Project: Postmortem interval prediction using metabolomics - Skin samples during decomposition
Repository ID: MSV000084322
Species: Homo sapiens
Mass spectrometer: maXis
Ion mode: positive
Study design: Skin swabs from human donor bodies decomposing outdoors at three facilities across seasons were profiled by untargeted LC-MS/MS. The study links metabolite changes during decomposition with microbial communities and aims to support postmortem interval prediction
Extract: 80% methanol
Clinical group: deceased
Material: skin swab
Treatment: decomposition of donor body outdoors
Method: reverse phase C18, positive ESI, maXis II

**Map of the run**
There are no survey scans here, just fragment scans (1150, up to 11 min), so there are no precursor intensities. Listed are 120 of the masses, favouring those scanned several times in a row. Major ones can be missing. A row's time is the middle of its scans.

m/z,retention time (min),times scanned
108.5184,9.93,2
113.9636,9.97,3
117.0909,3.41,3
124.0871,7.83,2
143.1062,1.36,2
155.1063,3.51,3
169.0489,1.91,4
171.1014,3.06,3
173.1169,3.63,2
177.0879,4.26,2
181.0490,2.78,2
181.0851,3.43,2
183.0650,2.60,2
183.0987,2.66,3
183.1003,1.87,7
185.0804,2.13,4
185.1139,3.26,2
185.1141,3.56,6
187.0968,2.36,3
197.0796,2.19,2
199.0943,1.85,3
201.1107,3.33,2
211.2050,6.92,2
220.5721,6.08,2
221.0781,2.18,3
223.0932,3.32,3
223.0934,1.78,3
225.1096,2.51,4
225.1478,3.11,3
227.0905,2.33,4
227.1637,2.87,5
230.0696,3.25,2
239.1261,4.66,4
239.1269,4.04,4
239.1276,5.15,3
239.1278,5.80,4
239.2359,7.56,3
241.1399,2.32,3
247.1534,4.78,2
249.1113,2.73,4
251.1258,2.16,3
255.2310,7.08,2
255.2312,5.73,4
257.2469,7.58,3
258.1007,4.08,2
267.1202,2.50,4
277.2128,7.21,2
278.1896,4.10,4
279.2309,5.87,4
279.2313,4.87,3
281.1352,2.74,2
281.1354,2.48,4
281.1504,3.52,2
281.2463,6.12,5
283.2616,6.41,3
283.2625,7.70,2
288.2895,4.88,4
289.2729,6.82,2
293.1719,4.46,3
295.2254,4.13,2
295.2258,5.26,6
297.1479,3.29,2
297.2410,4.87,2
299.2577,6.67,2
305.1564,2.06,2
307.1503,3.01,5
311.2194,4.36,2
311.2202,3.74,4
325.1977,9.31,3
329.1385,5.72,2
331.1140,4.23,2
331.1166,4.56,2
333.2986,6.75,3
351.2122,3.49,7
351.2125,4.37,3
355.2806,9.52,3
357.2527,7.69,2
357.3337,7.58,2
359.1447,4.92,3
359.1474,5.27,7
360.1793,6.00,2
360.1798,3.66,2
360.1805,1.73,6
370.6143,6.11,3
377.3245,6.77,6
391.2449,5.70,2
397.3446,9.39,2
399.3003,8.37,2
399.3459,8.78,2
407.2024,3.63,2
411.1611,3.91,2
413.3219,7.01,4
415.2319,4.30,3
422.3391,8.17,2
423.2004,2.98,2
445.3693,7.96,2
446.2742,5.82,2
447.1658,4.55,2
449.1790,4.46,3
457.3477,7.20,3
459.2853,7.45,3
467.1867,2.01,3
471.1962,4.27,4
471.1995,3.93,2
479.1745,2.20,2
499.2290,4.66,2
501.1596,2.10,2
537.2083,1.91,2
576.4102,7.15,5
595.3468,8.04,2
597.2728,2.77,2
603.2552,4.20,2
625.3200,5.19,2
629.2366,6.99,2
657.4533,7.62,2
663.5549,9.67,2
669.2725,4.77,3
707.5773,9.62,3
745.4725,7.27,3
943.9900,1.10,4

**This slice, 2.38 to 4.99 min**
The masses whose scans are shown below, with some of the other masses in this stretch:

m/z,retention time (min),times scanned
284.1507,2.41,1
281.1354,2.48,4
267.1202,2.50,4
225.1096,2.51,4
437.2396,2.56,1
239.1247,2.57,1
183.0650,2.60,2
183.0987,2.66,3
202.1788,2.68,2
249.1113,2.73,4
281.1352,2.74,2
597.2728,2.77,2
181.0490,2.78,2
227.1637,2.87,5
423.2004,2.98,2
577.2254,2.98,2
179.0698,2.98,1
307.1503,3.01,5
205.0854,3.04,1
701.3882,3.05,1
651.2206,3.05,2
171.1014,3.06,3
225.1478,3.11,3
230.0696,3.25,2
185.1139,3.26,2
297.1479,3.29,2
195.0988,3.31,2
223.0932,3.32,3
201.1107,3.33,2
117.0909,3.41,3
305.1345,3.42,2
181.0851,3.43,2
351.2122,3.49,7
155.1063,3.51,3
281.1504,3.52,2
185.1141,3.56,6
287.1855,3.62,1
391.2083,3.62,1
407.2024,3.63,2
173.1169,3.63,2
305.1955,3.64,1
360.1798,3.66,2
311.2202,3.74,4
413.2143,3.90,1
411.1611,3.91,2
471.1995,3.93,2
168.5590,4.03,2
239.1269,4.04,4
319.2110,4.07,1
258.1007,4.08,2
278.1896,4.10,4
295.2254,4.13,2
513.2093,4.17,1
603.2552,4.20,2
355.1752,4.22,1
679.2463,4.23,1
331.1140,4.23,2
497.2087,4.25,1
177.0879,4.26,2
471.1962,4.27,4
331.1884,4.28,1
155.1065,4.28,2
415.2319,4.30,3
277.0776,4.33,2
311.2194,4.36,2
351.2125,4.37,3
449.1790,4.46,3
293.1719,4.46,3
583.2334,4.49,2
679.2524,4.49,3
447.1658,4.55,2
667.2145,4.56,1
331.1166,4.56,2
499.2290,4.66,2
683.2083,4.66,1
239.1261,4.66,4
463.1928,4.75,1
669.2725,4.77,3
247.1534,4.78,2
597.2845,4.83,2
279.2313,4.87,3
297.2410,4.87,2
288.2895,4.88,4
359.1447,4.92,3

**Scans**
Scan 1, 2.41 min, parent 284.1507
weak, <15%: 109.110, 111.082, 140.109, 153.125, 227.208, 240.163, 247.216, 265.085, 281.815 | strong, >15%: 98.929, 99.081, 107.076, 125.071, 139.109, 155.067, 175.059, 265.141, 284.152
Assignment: Precursor loses CO2 to 240.163. Small ions: 140.109 C8H14NO+, 111.082 C7H11O+. No formula scored well. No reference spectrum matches.

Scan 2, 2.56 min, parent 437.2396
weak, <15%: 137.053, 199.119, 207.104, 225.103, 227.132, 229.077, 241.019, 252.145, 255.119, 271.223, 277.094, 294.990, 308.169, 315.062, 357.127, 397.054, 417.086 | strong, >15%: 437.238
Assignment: Tentative composition C18H38NaO10+. This ion alone may not settle the call.

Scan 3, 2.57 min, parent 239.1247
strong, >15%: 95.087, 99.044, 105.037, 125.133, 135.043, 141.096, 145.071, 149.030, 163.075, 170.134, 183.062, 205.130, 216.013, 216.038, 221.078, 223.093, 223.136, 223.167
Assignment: Precursor loses C4H8 to 183.062. Small ions: 125.133 C9H17+, 95.087 C7H11+. No formula scored well. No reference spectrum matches.

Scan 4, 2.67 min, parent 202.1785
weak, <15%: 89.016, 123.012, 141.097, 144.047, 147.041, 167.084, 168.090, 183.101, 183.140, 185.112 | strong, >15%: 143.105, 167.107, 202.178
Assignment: Ion formula C11H24NO2+; adduct and structure open. A better scan would help confirm this.

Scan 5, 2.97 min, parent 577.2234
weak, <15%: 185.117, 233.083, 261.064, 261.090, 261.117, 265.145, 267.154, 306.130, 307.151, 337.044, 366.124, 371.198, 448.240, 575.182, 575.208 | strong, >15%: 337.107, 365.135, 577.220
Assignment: Tentative composition C27H38NaO12+. This ion alone may not settle the call.
Peak formulas, by exact mass:
- 233.083 = C13H13O4+
- 265.145 = C15H21O4+
- 267.154 = C13H24NaO4+
- 337.044 = C11H13O12+
- 337.107 = C18H18NaO5+
- 365.135 = C20H22NaO5+
- 577.220 = C27H38NaO12+ precursor

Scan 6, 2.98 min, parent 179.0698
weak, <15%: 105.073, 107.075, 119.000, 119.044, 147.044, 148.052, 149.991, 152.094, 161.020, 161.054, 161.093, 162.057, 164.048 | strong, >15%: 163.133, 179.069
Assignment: Ion C10H11O3+, likely [M+H]+ of C10H10O3; structure open.

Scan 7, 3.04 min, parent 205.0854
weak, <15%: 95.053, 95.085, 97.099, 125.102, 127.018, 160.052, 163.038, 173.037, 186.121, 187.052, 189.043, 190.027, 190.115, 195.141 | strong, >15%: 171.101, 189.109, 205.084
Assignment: Ion formula C12H13O3+; adduct and structure open. A better scan would help confirm this. Some main peaks are unassigned, so the spectrum may be mixed.

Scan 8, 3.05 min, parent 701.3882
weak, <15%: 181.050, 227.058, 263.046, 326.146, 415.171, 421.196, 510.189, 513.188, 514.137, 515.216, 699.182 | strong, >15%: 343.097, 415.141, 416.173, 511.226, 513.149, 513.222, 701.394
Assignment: Tentative composition C30H62NaO16+. This ion alone may not settle the call.

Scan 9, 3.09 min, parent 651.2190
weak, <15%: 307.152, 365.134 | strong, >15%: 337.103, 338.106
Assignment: Ion formula C36H36NaO10+; adduct and structure open. A better scan would help confirm this.

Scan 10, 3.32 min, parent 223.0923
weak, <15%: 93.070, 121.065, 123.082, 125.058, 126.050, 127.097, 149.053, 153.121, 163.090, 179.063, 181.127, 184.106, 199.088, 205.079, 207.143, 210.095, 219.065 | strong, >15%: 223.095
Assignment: Tentative composition C10H16NaO4+. This ion alone may not settle the call.

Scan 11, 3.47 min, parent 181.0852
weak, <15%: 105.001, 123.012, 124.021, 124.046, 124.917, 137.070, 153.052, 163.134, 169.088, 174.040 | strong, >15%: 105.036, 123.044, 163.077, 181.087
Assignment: Ion C10H13O3+, likely [M+H]+ of C10H12O3; structure open. A better scan would help confirm this.
Peak formulas, by exact mass:
- 123.044 = C7H7O2+
- 163.077 = C10H11O2+
- 181.087 = C10H13O3+ precursor
Possible structures for C10H12O3 [M+H]+ (probability):
- 3-hydroxypropyl benzoate, O=C(OCCCO)c1ccccc1 (6%)
- 2-hydroxypropyl benzoate, CC(O)COC(=O)c1ccccc1 (6%)
- 1-hydroxypropan-2-yl benzoate, CC(CO)OC(=O)c1ccccc1 (3%)
- none of these (85%)

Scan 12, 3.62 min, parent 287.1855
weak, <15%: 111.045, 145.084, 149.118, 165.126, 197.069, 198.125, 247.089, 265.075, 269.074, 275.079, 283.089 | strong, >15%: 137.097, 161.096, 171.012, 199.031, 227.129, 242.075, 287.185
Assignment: Tentative composition C15H27O5+. This ion alone may not settle the call.

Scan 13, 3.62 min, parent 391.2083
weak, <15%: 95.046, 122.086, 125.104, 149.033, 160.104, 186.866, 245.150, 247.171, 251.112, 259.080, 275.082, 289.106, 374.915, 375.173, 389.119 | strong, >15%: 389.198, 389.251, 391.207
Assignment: Tentative composition C20H32NaO6+. The call may need more than this one scan. Some main peaks are unassigned, so the spectrum may be mixed.

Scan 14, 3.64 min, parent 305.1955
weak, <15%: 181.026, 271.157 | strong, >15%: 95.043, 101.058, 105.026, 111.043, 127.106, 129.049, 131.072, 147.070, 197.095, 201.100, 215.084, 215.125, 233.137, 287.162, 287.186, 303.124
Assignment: Ion formula C15H29O6+; adduct and structure open. A better scan would help confirm this. Some main peaks are unassigned, so the spectrum may be mixed.

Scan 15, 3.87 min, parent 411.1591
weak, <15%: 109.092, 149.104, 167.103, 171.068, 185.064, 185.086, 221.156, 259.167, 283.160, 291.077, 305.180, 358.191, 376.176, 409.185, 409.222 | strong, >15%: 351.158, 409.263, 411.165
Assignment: No formula scored well. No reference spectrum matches.

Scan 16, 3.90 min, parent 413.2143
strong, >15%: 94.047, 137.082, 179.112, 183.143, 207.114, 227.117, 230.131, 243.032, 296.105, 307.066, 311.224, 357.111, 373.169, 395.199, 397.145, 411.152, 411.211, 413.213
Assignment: Ion formula C19H34NaO8+; adduct and structure open. This ion alone may not settle the call. Some main peaks are unassigned, so the spectrum may be mixed.

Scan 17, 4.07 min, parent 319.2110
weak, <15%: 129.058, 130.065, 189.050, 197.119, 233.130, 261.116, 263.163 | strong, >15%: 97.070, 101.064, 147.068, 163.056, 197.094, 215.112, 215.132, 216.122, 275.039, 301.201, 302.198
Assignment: Ion formula C16H31O6+; adduct and structure open. A better scan would help confirm this. Some main peaks are unassigned, so the spectrum may be mixed.

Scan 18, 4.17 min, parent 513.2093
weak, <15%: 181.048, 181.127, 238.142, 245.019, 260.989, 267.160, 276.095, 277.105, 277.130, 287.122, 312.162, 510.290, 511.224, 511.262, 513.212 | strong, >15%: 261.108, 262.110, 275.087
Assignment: Ion C26H34NaO9+, likely [M+Na]+ of C26H34O9; structure open.
Peak formulas, by exact mass:
- 261.108 = C13H18NaO4+
- 267.160 = C15H23O4+
- 277.130 = C12H21O7+
- 513.212 = C26H34NaO9+ precursor

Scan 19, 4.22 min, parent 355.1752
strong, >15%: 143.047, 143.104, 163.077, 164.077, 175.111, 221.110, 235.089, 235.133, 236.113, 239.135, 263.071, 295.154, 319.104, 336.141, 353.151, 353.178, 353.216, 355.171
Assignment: Precursor loses C2H4O2 to 295.154, C6H12O6 to 175.111. No formula scored well. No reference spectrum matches.

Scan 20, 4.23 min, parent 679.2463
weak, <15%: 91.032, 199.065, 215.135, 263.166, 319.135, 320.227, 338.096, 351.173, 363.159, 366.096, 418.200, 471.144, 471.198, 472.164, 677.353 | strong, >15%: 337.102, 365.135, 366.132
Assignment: No formula scored well. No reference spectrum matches.

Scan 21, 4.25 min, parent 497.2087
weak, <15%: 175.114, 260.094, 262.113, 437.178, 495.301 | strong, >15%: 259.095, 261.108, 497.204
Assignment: Formula candidates: C27H33N2O5S+ 0.11. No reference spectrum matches.

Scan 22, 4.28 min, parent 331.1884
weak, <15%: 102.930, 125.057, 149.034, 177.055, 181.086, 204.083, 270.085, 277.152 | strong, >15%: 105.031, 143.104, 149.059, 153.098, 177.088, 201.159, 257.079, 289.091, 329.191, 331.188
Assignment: Tentative composition C20H27O4+. A better scan would help confirm this. Some main peaks are unassigned, so the spectrum may be mixed.

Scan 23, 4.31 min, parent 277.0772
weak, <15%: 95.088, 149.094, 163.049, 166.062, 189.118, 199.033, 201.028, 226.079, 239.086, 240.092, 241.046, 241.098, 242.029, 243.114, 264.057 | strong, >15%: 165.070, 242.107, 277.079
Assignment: Tentative composition C19H14Cl+. A better scan would help confirm this.
Peak formulas, by exact mass:
- 165.070 = C13H9+
- 199.033 = C13H8Cl+
- 277.079 = C19H14Cl+ precursor

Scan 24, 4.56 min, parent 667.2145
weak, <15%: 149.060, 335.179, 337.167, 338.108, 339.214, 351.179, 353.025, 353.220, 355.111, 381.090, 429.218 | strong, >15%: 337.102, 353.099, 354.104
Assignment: Formula candidates: C38H35O11+ 0.28. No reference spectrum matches.

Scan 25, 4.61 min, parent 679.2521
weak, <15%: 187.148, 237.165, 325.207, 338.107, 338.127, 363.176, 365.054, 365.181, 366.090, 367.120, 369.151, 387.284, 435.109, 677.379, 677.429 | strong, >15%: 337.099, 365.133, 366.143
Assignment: Formula candidates: C40H39O10+ 0.28. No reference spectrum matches.

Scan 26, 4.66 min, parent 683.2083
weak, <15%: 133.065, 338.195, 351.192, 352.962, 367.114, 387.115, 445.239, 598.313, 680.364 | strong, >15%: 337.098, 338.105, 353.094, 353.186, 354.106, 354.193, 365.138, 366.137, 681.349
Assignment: Tentative composition C36H36NaO12+.
Peak formulas, by exact mass:
- 133.065 = C9H9O+

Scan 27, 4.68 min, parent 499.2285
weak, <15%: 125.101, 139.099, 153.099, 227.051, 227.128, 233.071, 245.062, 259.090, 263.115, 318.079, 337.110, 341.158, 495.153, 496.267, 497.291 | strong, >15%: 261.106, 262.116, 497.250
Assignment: Tentative composition C26H36NaO8+. This ion alone may not settle the call. Some main peaks are unassigned, so the spectrum may be mixed.

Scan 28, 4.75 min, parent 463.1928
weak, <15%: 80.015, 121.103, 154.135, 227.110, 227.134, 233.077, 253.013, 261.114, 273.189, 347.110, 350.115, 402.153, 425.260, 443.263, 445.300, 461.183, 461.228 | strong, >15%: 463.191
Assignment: Small ions: 121.103 C9H13+. No formula scored well. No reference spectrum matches.

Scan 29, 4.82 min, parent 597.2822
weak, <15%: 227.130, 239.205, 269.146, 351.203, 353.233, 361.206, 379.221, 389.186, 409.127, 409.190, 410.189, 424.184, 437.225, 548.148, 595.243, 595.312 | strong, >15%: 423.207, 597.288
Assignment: Tentative composition C28H46NaO12+. This ion alone may not settle the call.

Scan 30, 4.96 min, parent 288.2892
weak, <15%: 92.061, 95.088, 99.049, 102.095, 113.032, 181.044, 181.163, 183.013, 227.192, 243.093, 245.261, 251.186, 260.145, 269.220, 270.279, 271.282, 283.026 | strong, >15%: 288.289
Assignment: Tentative composition C17H38NO2+. A better scan would help confirm this.

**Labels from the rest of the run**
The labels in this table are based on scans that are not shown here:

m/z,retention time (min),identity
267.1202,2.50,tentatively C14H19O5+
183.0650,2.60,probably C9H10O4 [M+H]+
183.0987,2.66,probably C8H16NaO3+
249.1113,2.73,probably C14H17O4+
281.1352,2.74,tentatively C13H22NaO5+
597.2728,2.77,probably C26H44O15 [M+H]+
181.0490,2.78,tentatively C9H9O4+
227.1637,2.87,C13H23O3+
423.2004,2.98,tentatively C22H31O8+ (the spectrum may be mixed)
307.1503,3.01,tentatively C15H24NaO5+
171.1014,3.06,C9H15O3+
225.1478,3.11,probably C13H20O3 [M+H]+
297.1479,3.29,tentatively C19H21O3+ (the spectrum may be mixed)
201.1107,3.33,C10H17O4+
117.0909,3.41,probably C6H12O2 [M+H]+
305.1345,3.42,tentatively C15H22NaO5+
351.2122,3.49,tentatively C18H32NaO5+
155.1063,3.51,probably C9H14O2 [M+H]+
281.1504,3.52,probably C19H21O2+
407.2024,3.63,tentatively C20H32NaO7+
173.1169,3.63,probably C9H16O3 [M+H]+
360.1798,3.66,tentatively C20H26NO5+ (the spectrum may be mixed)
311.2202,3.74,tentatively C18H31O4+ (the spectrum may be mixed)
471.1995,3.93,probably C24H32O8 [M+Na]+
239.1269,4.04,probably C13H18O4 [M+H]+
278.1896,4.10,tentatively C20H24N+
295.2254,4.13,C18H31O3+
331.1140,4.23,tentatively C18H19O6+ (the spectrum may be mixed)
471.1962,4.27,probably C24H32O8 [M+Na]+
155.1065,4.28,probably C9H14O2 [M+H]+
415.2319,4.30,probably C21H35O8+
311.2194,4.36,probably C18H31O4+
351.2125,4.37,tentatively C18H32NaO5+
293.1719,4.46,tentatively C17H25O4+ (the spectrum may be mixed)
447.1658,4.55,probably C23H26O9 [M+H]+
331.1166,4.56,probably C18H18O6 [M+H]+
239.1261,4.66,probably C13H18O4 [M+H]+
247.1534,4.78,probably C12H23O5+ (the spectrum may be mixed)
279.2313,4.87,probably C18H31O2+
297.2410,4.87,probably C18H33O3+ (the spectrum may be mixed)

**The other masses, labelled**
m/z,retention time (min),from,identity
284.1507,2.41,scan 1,unlabelled
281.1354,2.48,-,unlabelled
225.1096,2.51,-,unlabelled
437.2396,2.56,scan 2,tentatively C18H38NaO10+
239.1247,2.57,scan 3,unlabelled
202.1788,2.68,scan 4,probably C11H24NO2+
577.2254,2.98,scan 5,tentatively C27H38NaO12+
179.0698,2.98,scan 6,probably C10H10O3 [M+H]+
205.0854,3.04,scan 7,probably C12H13O3+ (the spectrum may be mixed)
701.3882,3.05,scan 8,tentatively C30H62NaO16+
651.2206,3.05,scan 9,probably C36H36NaO10+
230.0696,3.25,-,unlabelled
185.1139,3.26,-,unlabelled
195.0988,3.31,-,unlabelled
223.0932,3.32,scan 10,tentatively C10H16NaO4+
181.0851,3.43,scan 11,probably C10H12O3 [M+H]+
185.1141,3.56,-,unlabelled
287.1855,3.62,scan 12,tentatively C15H27O5+
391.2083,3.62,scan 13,tentatively C20H32NaO6+ (the spectrum may be mixed)
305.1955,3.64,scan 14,probably C15H29O6+ (the spectrum may be mixed)
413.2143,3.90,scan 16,probably C19H34NaO8+ (the spectrum may be mixed)
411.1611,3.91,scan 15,unlabelled
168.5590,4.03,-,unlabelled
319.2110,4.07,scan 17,probably C16H31O6+ (the spectrum may be mixed)
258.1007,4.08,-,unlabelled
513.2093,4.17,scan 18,probably C26H34O9 [M+Na]+
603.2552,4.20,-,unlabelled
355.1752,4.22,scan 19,unlabelled
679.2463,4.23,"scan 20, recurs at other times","unlabelled (perhaps background, or a peak's tail)"
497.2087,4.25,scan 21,unlabelled
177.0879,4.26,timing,probably [M+Na]+ of the molecule that gives 155.1065 (C9H14O2)
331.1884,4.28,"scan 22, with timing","tentatively C20H27O4+ (the spectrum may be mixed), though it may just be [2M+Na]+ of the molecule that gives 155.1065 (C9H14O2)"
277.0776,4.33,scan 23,tentatively C19H14Cl+
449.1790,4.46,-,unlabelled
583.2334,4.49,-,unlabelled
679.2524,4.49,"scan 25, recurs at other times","unlabelled (perhaps background, or a peak's tail)"
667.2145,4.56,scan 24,unlabelled
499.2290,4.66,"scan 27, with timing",probably [2M+Na]+ of the molecule that gives 239.1261 (C13H18O4)
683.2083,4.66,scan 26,tentatively C36H36NaO12+
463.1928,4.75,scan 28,unlabelled
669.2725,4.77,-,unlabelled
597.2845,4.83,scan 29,tentatively C28H46NaO12+
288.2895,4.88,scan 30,tentatively C17H38NO2+
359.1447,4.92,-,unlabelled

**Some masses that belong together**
- At 4.28 min, 2 masses probably come from one molecule, C9H14O2: 155.1065 [M+H]+ and 177.0879 [M+Na]+.
- At 4.66 min, 2 masses probably come from one molecule, C13H18O4: 239.1261 [M+H]+ and 499.2290 [2M+Na]+.